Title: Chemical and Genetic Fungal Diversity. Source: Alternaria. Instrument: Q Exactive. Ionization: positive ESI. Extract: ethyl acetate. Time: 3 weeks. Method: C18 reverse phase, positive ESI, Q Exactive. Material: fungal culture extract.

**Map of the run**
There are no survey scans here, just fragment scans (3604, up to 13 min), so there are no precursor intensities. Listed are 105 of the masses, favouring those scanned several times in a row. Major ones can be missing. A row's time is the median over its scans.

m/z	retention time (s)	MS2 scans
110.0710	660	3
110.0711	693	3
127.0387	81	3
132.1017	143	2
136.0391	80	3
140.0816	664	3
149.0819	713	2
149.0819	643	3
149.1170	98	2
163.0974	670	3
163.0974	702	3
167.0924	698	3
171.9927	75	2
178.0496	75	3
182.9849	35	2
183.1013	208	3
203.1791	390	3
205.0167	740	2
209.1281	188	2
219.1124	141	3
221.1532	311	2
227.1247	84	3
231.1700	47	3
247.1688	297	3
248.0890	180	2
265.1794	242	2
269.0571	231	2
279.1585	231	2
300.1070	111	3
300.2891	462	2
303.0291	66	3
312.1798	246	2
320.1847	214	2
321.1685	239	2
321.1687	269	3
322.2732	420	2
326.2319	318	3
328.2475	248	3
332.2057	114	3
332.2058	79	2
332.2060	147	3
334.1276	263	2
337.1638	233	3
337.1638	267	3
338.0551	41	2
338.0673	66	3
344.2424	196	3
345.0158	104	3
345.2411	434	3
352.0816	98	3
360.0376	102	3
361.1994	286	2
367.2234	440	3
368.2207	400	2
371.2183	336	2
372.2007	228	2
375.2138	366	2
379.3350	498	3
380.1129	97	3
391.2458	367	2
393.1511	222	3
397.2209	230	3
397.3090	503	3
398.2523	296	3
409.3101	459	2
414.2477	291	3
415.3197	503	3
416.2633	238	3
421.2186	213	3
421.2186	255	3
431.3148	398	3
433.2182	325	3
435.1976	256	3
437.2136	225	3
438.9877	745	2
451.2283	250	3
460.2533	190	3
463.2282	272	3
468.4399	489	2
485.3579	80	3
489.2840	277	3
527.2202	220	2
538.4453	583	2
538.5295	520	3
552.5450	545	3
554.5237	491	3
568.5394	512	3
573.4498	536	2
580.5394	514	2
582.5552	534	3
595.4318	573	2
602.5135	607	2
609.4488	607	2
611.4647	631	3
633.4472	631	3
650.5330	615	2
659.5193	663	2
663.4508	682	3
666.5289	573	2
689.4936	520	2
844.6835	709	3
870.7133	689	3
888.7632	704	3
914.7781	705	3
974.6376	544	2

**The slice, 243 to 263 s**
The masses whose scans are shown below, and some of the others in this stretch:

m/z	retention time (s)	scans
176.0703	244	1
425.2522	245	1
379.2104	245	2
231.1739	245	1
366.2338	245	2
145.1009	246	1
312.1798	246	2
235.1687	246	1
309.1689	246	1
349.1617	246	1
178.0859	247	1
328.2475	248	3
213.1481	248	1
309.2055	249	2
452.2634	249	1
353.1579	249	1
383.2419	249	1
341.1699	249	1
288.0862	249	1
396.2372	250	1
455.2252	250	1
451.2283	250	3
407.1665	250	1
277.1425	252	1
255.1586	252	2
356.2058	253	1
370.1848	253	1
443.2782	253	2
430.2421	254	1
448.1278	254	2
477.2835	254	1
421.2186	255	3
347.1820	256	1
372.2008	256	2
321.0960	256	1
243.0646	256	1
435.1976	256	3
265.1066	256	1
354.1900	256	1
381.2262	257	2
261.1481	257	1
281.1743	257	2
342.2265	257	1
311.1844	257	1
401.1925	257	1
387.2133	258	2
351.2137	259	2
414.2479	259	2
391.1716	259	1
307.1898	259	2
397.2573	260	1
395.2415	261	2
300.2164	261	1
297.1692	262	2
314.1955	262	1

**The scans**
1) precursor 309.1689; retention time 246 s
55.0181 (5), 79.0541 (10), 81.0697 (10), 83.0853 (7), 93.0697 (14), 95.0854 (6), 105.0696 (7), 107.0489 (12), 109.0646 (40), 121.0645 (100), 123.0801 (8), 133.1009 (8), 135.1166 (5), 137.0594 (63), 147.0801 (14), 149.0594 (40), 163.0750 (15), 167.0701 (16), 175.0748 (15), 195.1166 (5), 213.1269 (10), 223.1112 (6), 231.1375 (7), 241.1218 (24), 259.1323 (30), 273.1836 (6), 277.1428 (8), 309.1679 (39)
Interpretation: The ion is C17H25O5+. Confidence 0.99.
Assigned peaks:
309.1679 C17H25O5+ precursor
277.1428 C16H21O4+
259.1323 C16H19O3+
241.1218 C16H17O2+
231.1375 C15H19O2+
223.1112 C16H15O+
213.1269 C15H17O+
195.1166 C15H15+
175.0748 C11H11O2+
167.0701 C9H11O3+
163.0750 C10H11O2+
149.0594 C9H9O2+
147.0801 C10H11O+
137.0594 C8H9O2+
135.1166 C10H15+
123.0801 C8H11O+
121.0645 C8H9O+
109.0646 C7H9O+
107.0489 C7H7O+
105.0696 C8H9+
95.0854 C7H11+
93.0697 C7H9+
83.0853 C6H11+
81.0697 C6H9+
79.0541 C6H7+
55.0181 C3H3O+

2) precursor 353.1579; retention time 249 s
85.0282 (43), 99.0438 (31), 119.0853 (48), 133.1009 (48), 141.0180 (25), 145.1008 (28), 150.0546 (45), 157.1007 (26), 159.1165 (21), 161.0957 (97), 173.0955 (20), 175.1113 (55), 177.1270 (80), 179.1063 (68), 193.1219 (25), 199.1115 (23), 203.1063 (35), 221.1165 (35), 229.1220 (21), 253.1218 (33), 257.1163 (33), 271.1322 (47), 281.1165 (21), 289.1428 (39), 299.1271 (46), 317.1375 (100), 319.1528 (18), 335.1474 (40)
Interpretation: Ion C18H25O7+, likely [M+H]+ of C18H24O7; structure open. Confidence 0.81.
Assigned peaks:
335.1474 C18H23O6+
317.1375 C18H21O5+
299.1271 C18H19O4+
289.1428 C17H21O4+
281.1165 C18H17O3+
271.1322 C17H19O3+
257.1163 C16H17O3+
253.1218 C17H17O2+
229.1220 C15H17O2+
221.1165 C13H17O3+
203.1063 C13H15O2+
199.1115 C14H15O+
193.1219 C12H17O2+
179.1063 C11H15O2+
177.1270 C12H17O+
175.1113 C12H15O+
173.0955 C12H13O+
161.0957 C11H13O+
159.1165 C12H15+
157.1007 C12H13+
145.1008 C11H13+
141.0180 C6H5O4+
119.0853 C9H11+
99.0438 C5H7O2+
85.0282 C4H5O2+

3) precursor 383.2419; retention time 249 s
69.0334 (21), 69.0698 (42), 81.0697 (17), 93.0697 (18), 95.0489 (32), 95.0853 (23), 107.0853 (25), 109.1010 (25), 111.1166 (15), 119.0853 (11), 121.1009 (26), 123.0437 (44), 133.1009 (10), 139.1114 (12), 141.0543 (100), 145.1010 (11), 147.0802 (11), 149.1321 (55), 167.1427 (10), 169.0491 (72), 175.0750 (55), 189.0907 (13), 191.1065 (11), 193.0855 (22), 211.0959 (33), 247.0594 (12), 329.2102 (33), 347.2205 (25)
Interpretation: Ion C21H35O6+, likely [M+H]+ of C21H34O6; structure open. Confidence 0.98.
Assigned peaks:
347.2205 C21H31O4+
329.2102 C21H29O3+
211.0959 C11H15O4+
193.0855 C11H13O3+
191.1065 C12H15O2+
189.0907 C12H13O2+
175.0750 C11H11O2+
169.0491 C8H9O4+
167.1427 C11H19O+
149.1321 C11H17+
147.0802 C10H11O+
145.1010 C11H13+
141.0543 C7H9O3+
139.1114 C9H15O+
123.0437 C7H7O2+
119.0853 C9H11+
111.1166 C8H15+
109.1010 C8H13+
107.0853 C8H11+
95.0853 C7H11+
95.0489 C6H7O+
93.0697 C7H9+
81.0697 C6H9+
69.0698 C5H9+
69.0334 C4H5O+

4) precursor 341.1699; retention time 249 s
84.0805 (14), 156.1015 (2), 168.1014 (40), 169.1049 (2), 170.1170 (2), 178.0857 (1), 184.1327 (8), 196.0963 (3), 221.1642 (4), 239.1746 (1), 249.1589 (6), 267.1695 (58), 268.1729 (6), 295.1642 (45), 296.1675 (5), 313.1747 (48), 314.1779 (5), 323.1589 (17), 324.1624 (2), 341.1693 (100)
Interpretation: The ion is C16H25N2O6+. Confidence 0.99.
Assigned peaks:
341.1693 C16H25N2O6+ precursor
323.1589 C16H23N2O5+
313.1747 C15H25N2O5+
295.1642 C15H23N2O4+
267.1695 C14H23N2O3+
249.1589 C14H21N2O2+
221.1642 C13H21N2O+
196.0963 C10H14NO3+
184.1327 C10H18NO2+
168.1014 C9H14NO2+
156.1015 C8H14NO2+
84.0805 C5H10N+

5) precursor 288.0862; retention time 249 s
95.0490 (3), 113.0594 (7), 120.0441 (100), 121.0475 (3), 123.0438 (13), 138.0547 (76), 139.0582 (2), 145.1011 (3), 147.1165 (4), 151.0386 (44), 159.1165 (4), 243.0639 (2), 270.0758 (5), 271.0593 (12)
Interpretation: Ion C15H14NO5+, likely [M+H]+ of C15H13NO5; structure open. Confidence 0.98.
Assigned peaks:
271.0593 C15H11O5+
270.0758 C15H12NO4+
151.0386 C8H7O3+
138.0547 C7H8NO2+
123.0438 C7H7O2+
120.0441 C7H6NO+
113.0594 C6H9O2+
Ranked candidates for C15H13NO5 [M+H]+:
2-[(2-hydroxy-5-methoxybenzoyl)amino]benzoic acid, COc1ccc(O)c(C(=O)Nc2ccccc2C(=O)O)c1 0.10
not listed 0.90

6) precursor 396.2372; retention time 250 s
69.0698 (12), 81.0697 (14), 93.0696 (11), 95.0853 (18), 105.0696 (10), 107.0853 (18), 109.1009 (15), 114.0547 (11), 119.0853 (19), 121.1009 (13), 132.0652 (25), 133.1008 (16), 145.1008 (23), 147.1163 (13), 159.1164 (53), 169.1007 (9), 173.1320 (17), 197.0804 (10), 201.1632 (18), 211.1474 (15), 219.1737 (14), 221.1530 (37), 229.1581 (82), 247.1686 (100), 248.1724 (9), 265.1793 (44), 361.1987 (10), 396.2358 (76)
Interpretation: The ion is C21H34NO6+. Confidence 0.99.
Assigned peaks:
396.2358 C21H34NO6+ precursor
265.1793 C16H25O3+
247.1686 C16H23O2+
229.1581 C16H21O+
221.1530 C14H21O2+
219.1737 C15H23O+
211.1474 C16H19+
201.1632 C15H21+
197.0804 C10H13O4+
173.1320 C13H17+
169.1007 C13H13+
159.1164 C12H15+
145.1008 C11H13+
132.0652 C5H10NO3+
119.0853 C9H11+
114.0547 C5H8NO2+
109.1009 C8H13+
107.0853 C8H11+
105.0696 C8H9+
95.0853 C7H11+
93.0696 C7H9+
81.0697 C6H9+
69.0698 C5H9+

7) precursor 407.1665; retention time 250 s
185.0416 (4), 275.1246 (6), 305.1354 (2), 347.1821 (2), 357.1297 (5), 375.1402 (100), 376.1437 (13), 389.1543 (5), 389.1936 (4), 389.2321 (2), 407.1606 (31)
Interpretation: Ion C19H28NaO8+, likely [M+Na]+ of C19H28O8; structure open. Confidence 0.98.
Assigned peaks:
375.1402 C18H24NaO7+
275.1246 C14H20NaO4+

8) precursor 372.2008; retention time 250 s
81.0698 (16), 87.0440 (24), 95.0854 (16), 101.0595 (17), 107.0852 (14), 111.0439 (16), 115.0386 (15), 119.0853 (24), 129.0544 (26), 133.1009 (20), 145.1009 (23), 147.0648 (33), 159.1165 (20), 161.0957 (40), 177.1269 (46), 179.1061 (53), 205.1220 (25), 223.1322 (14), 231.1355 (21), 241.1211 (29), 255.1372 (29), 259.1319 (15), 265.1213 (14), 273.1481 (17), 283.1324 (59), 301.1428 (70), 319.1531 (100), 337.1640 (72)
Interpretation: Ion C18H30NO7+, likely [M+NH4]+ of C18H26O7; structure open. Confidence 0.95.
Assigned peaks:
337.1640 C18H25O6+
319.1531 C18H23O5+
301.1428 C18H21O4+
283.1324 C18H19O3+
273.1481 C17H21O3+
259.1319 C16H19O3+
255.1372 C17H19O2+
241.1211 C16H17O2+
223.1322 C13H19O3+
205.1220 C13H17O2+
179.1061 C11H15O2+
177.1269 C12H17O+
161.0957 C11H13O+
159.1165 C12H15+
147.0648 C6H11O4+
145.1009 C11H13+
129.0544 C6H9O3+
119.0853 C9H11+
115.0386 C5H7O3+
111.0439 C6H7O2+
107.0852 C8H11+
101.0595 C5H9O2+
95.0854 C7H11+
87.0440 C4H7O2+
81.0698 C6H9+

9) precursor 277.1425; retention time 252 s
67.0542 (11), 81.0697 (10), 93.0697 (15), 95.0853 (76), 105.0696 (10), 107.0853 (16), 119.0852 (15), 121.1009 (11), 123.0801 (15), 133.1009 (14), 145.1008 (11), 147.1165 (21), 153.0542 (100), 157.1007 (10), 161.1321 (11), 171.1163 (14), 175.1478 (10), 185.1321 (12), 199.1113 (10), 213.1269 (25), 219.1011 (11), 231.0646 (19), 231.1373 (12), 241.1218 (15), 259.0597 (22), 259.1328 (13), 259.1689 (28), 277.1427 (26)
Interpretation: The ion is C16H21O4+. Confidence 0.99.
Assigned peaks:
277.1427 C16H21O4+ precursor
259.1328 C16H19O3+
241.1218 C16H17O2+
231.1373 C15H19O2+
219.1011 C13H15O3+
213.1269 C15H17O+
199.1113 C14H15O+
185.1321 C14H17+
175.1478 C13H19+
171.1163 C13H15+
161.1321 C12H17+
157.1007 C12H13+
153.0542 C8H9O3+
145.1008 C11H13+
123.0801 C8H11O+
119.0852 C9H11+
107.0853 C8H11+
105.0696 C8H9+
95.0853 C7H11+
93.0697 C7H9+
81.0697 C6H9+
67.0542 C5H7+

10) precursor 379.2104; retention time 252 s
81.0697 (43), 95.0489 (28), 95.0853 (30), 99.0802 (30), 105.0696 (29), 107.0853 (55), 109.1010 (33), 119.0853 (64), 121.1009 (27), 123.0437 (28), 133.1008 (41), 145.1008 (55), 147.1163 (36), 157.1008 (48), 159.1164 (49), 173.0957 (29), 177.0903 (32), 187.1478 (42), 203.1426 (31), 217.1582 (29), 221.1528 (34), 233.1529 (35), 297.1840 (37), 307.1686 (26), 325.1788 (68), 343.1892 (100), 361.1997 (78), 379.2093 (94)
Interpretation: The ion is C21H31O6+. Confidence 1.00.
Assigned peaks:
379.2093 C21H31O6+ precursor
361.1997 C21H29O5+
343.1892 C21H27O4+
325.1788 C21H25O3+
307.1686 C21H23O2+
297.1840 C20H25O2+
233.1529 C15H21O2+
221.1528 C14H21O2+
217.1582 C15H21O+
203.1426 C14H19O+
187.1478 C14H19+
177.0903 C11H13O2+
173.0957 C12H13O+
159.1164 C12H15+
157.1008 C12H13+
145.1008 C11H13+
123.0437 C7H7O2+
119.0853 C9H11+
109.1010 C8H13+
107.0853 C8H11+
105.0696 C8H9+
99.0802 C6H11O+
95.0853 C7H11+
95.0489 C6H7O+
81.0697 C6H9+

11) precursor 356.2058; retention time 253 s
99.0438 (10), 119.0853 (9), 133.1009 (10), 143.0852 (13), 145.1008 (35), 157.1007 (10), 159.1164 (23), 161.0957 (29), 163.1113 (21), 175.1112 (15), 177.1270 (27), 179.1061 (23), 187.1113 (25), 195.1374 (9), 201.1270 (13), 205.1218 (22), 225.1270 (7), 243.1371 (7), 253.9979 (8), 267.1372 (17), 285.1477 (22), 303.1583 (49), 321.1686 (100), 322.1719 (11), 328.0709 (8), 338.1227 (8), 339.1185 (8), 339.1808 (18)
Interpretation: The ion is C18H30NO6+. Confidence 1.00.
Assigned peaks:
321.1686 C18H25O5+
303.1583 C18H23O4+
285.1477 C18H21O3+
267.1372 C18H19O2+
243.1371 C16H19O2+
225.1270 C16H17O+
205.1218 C13H17O2+
195.1374 C12H19O2+
187.1113 C13H15O+
179.1061 C11H15O2+
177.1270 C12H17O+
175.1112 C12H15O+
163.1113 C11H15O+
161.0957 C11H13O+
159.1164 C12H15+
157.1007 C12H13+
145.1008 C11H13+
143.0852 C11H11+
119.0853 C9H11+
99.0438 C5H7O2+

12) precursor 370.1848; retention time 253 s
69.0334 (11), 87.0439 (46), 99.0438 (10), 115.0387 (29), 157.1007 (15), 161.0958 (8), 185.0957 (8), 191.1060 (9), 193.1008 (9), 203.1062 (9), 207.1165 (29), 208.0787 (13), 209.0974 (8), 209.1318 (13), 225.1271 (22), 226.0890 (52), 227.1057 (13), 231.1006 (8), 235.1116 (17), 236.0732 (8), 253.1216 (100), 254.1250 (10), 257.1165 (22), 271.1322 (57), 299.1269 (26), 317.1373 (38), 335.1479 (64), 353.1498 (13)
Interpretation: Comes out with scan 2, and the two masses fit one molecule, C18H24O7, as [M+H]+ there and [M+NH4]+ here. That would make the ion C18H28NO7+.
Assigned peaks:
335.1479 C18H23O6+
317.1373 C18H21O5+
299.1269 C18H19O4+
271.1322 C17H19O3+
257.1165 C16H17O3+
253.1216 C17H17O2+
235.1116 C17H15O+
227.1057 C15H15O2+
225.1271 C16H17O+
209.1318 C16H17+
207.1165 C16H15+
203.1062 C13H15O2+
193.1008 C15H13+
191.1060 C12H15O2+
185.0957 C13H13O+
161.0958 C11H13O+
157.1007 C12H13+
115.0387 C5H7O3+
99.0438 C5H7O2+
87.0439 C4H7O2+
69.0334 C4H5O+

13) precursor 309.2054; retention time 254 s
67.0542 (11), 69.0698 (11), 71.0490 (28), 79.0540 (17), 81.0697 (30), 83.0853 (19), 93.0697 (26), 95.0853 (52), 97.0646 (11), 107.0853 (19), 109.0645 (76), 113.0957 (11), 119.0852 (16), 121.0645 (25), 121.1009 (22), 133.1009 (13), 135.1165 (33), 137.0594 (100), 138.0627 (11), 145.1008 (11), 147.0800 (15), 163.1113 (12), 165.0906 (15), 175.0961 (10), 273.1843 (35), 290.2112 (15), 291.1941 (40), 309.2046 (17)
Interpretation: The ion is C18H29O4+. Confidence 0.99.
Assigned peaks:
309.2046 C18H29O4+ precursor
291.1941 C18H27O3+
273.1843 C18H25O2+
175.0961 C8H15O4+
165.0906 C10H13O2+
163.1113 C11H15O+
147.0800 C10H11O+
145.1008 C11H13+
137.0594 C8H9O2+
135.1165 C10H15+
121.0645 C8H9O+
119.0852 C9H11+
113.0957 C7H13O+
109.0645 C7H9O+
107.0853 C8H11+
97.0646 C6H9O+
95.0853 C7H11+
93.0697 C7H9+
83.0853 C6H11+
81.0697 C6H9+
79.0540 C6H7+
71.0490 C4H7O+
69.0698 C5H9+
67.0542 C5H7+

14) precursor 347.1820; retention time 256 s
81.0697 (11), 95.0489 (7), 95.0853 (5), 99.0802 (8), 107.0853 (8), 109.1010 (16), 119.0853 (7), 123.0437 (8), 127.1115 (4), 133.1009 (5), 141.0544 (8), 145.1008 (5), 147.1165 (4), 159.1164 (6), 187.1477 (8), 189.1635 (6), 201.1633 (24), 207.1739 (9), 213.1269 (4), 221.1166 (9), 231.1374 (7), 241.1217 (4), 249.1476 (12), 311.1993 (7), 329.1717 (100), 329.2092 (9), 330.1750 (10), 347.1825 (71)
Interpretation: Ion C18H28NaO5+, likely [M+Na]+ of C18H28O5; structure open. Confidence 0.92.
Assigned peaks:
347.1825 C18H28NaO5+ precursor
329.1717 C18H26NaO4+
249.1476 C15H21O3+
241.1217 C16H17O2+
231.1374 C15H19O2+
221.1166 C13H17O3+
213.1269 C15H17O+
207.1739 C14H23O+
201.1633 C15H21+
189.1635 C14H21+
187.1477 C14H19+
159.1164 C12H15+
145.1008 C11H13+
141.0544 C7H9O3+
127.1115 C8H15O+
123.0437 C7H7O2+
119.0853 C9H11+
109.1010 C8H13+
107.0853 C8H11+
99.0802 C6H11O+
95.0853 C7H11+
95.0489 C6H7O+
81.0697 C6H9+

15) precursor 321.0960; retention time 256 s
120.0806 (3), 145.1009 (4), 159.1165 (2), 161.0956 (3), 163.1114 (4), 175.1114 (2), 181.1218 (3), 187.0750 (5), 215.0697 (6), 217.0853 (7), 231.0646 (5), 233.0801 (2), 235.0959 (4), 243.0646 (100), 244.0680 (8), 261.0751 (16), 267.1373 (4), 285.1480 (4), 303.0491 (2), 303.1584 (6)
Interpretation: Ion C16H17O7+, likely [M+H]+ of C16H16O7; structure open. Confidence 0.96.
Assigned peaks:
261.0751 C14H13O5+
243.0646 C14H11O4+
235.0959 C13H15O4+
231.0646 C13H11O4+
217.0853 C13H13O3+
215.0697 C13H11O3+
187.0750 C12H11O2+
145.1009 C11H13+

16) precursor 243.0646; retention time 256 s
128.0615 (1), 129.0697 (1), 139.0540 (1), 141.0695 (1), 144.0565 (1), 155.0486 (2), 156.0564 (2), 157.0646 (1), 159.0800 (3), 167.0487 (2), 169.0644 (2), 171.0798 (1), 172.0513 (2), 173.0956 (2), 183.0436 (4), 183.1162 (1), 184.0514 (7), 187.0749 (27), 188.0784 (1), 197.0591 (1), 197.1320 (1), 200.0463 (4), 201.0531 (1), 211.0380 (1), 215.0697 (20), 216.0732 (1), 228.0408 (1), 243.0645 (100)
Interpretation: The ion is C14H11O4+. Confidence 1.00.
Assigned peaks:
243.0645 C14H11O4+ precursor
215.0697 C13H11O3+
200.0463 C12H8O3+•
197.0591 C13H9O2+
187.0749 C12H11O2+
184.0514 C12H8O2+•
183.0436 C12H7O2+
171.0798 C12H11O+
169.0644 C12H9O+
167.0487 C12H7O+
159.0800 C11H11O+
157.0646 C11H9O+
155.0486 C11H7O+
139.0540 C11H7+

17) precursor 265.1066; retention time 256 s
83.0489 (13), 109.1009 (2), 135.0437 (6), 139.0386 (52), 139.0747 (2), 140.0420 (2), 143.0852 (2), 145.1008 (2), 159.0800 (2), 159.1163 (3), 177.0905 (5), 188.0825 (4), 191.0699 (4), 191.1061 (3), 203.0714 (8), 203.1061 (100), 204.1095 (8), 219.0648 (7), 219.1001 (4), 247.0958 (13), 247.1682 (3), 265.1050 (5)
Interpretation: The ion is C14H17O5+. Confidence 1.00.
Assigned peaks:
265.1050 C14H17O5+ precursor
247.0958 C14H15O4+
219.0648 C12H11O4+
203.1061 C13H15O2+
177.0905 C11H13O2+
139.0386 C7H7O3+
135.0437 C8H7O2+
83.0489 C5H7O+

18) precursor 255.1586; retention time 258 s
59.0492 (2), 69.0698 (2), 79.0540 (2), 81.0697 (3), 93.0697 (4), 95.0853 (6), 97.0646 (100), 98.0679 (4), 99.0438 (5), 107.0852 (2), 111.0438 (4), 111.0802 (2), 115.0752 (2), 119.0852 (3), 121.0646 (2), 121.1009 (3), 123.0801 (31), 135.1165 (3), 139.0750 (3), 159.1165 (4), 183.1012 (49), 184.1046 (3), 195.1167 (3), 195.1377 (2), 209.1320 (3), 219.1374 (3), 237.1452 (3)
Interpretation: Tentative composition C14H23O4+. Confidence 0.84.
Assigned peaks:
183.1012 C10H15O3+
123.0801 C8H11O+
99.0438 C5H7O2+
97.0646 C6H9O+
95.0853 C7H11+

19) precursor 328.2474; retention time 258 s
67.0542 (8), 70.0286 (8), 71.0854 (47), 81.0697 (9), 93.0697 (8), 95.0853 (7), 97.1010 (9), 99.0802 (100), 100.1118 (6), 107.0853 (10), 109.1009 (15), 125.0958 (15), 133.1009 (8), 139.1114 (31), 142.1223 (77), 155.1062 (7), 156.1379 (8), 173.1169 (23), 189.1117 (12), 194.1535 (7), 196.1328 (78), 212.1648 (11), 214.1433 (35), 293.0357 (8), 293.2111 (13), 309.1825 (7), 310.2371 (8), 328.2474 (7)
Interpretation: The ion is C18H34NO4+. Confidence 0.99.
Assigned peaks:
328.2474 C18H34NO4+ precursor
310.2371 C18H32NO3+
293.2111 C18H29O3+
214.1433 C11H20NO3+
212.1648 C12H22NO2+
196.1328 C11H18NO2+
194.1535 C12H20NO+
189.1117 C9H17O4+
173.1169 C9H17O3+
156.1379 C9H18NO+
155.1062 C9H15O2+
142.1223 C8H16NO+
139.1114 C9H15O+
125.0958 C8H13O+
109.1009 C8H13+
107.0853 C8H11+
100.1118 C6H14N+
99.0802 C6H11O+
97.1010 C7H13+
95.0853 C7H11+
93.0697 C7H9+
81.0697 C6H9+
71.0854 C5H11+
70.0286 C3H4NO+
67.0542 C5H7+

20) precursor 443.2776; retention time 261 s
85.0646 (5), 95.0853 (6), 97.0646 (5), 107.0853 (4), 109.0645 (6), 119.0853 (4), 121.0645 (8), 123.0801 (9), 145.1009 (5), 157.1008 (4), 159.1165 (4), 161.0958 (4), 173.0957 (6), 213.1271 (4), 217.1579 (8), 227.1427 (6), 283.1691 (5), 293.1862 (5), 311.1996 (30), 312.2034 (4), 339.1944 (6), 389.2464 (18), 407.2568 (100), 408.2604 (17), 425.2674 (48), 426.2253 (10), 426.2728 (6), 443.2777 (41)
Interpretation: The ion is C27H39O5+. Confidence 1.00.
Assigned peaks:
443.2777 C27H39O5+ precursor
425.2674 C27H37O4+
407.2568 C27H35O3+
389.2464 C27H33O2+
339.1944 C22H27O3+
311.1996 C21H27O2+
283.1691 C19H23O2+
227.1427 C16H19O+
217.1579 C15H21O+
213.1271 C15H17O+
173.0957 C12H13O+
159.1165 C12H15+
145.1009 C11H13+
123.0801 C8H11O+
121.0645 C8H9O+
119.0853 C9H11+
109.0645 C7H9O+
107.0853 C8H11+
97.0646 C6H9O+
95.0853 C7H11+
85.0646 C5H9O+

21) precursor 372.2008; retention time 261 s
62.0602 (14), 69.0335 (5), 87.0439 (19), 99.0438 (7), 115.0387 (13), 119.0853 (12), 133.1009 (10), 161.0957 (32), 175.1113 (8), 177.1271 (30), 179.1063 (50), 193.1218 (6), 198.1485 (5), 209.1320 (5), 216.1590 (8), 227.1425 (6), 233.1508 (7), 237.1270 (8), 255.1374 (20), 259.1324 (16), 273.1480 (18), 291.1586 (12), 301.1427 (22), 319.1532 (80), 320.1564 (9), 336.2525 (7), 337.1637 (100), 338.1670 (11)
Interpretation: Ion C18H30NO7+, likely [M+NH4]+ of C18H26O7; structure open. Confidence 0.97.
Assigned peaks:
337.1637 C18H25O6+
319.1532 C18H23O5+
301.1427 C18H21O4+
291.1586 C17H23O4+
273.1480 C17H21O3+
259.1324 C16H19O3+
255.1374 C17H19O2+
237.1270 C17H17O+
227.1425 C16H19O+
216.1590 C11H22NO3+
209.1320 C16H17+
198.1485 C11H20NO2+
193.1218 C12H17O2+
179.1063 C11H15O2+
177.1271 C12H17O+
175.1113 C12H15O+
161.0957 C11H13O+
119.0853 C9H11+
115.0387 C5H7O3+
99.0438 C5H7O2+
87.0439 C4H7O2+
69.0335 C4H5O+

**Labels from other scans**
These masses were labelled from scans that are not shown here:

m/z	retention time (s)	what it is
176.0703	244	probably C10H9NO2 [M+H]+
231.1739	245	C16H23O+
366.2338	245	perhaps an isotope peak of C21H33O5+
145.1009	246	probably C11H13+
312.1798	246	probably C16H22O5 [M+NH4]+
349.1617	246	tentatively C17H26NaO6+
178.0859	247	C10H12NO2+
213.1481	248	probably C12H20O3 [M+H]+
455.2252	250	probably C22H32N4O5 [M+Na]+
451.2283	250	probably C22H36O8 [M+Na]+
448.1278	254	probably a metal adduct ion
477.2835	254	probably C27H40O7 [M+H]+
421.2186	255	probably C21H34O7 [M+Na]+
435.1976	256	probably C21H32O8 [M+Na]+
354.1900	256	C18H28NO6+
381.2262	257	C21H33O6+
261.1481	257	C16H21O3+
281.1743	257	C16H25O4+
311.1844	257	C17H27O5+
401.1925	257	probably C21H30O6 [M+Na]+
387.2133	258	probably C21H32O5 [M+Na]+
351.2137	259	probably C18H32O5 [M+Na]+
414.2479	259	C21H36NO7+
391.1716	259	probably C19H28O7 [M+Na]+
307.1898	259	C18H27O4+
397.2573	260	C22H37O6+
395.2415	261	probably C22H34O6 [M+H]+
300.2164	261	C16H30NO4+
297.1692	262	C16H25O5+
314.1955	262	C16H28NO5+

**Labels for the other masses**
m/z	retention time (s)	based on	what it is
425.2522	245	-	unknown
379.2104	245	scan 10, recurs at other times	C21H31O6+ (perhaps background, or a peak's tail)
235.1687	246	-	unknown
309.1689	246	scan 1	C17H25O5+
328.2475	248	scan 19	C18H34NO4+
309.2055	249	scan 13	C18H29O4+
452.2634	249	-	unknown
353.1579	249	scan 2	probably C18H24O7 [M+H]+
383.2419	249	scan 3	probably C21H34O6 [M+H]+
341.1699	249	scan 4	C16H25N2O6+
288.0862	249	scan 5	probably C15H13NO5 [M+H]+
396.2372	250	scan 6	C21H34NO6+
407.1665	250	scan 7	probably C19H28O8 [M+Na]+
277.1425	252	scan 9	C16H21O4+
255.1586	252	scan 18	tentatively C14H23O4+
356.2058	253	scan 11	C18H30NO6+
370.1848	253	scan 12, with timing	probably [M+NH4]+ of the molecule that gives 353.1579 (C18H24O7)
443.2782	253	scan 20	C27H39O5+
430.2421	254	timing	probably [M+NH4]+ of the molecule that gives 435.1976 (C21H32O8)
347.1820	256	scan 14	probably C18H28O5 [M+Na]+
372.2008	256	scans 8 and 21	probably C18H26O7 [M+NH4]+
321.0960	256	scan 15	probably C16H16O7 [M+H]+
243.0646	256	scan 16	C14H11O4+
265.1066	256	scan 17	C14H17O5+
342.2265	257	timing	probably [M+NH4]+ of the molecule that gives 347.1820 (C18H28O5)

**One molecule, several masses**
- At 249 s, 2 masses probably come from one molecule, C18H24O7: 353.1579 [M+H]+ and 370.1848 [M+NH4]+.
- At 256 s, 2 masses probably come from one molecule, C18H28O5: 347.1820 [M+Na]+ and 342.2265 [M+NH4]+.
- At 256 s, 2 masses probably come from one molecule, C21H32O8: 435.1976 [M+Na]+ and 430.2421 [M+NH4]+.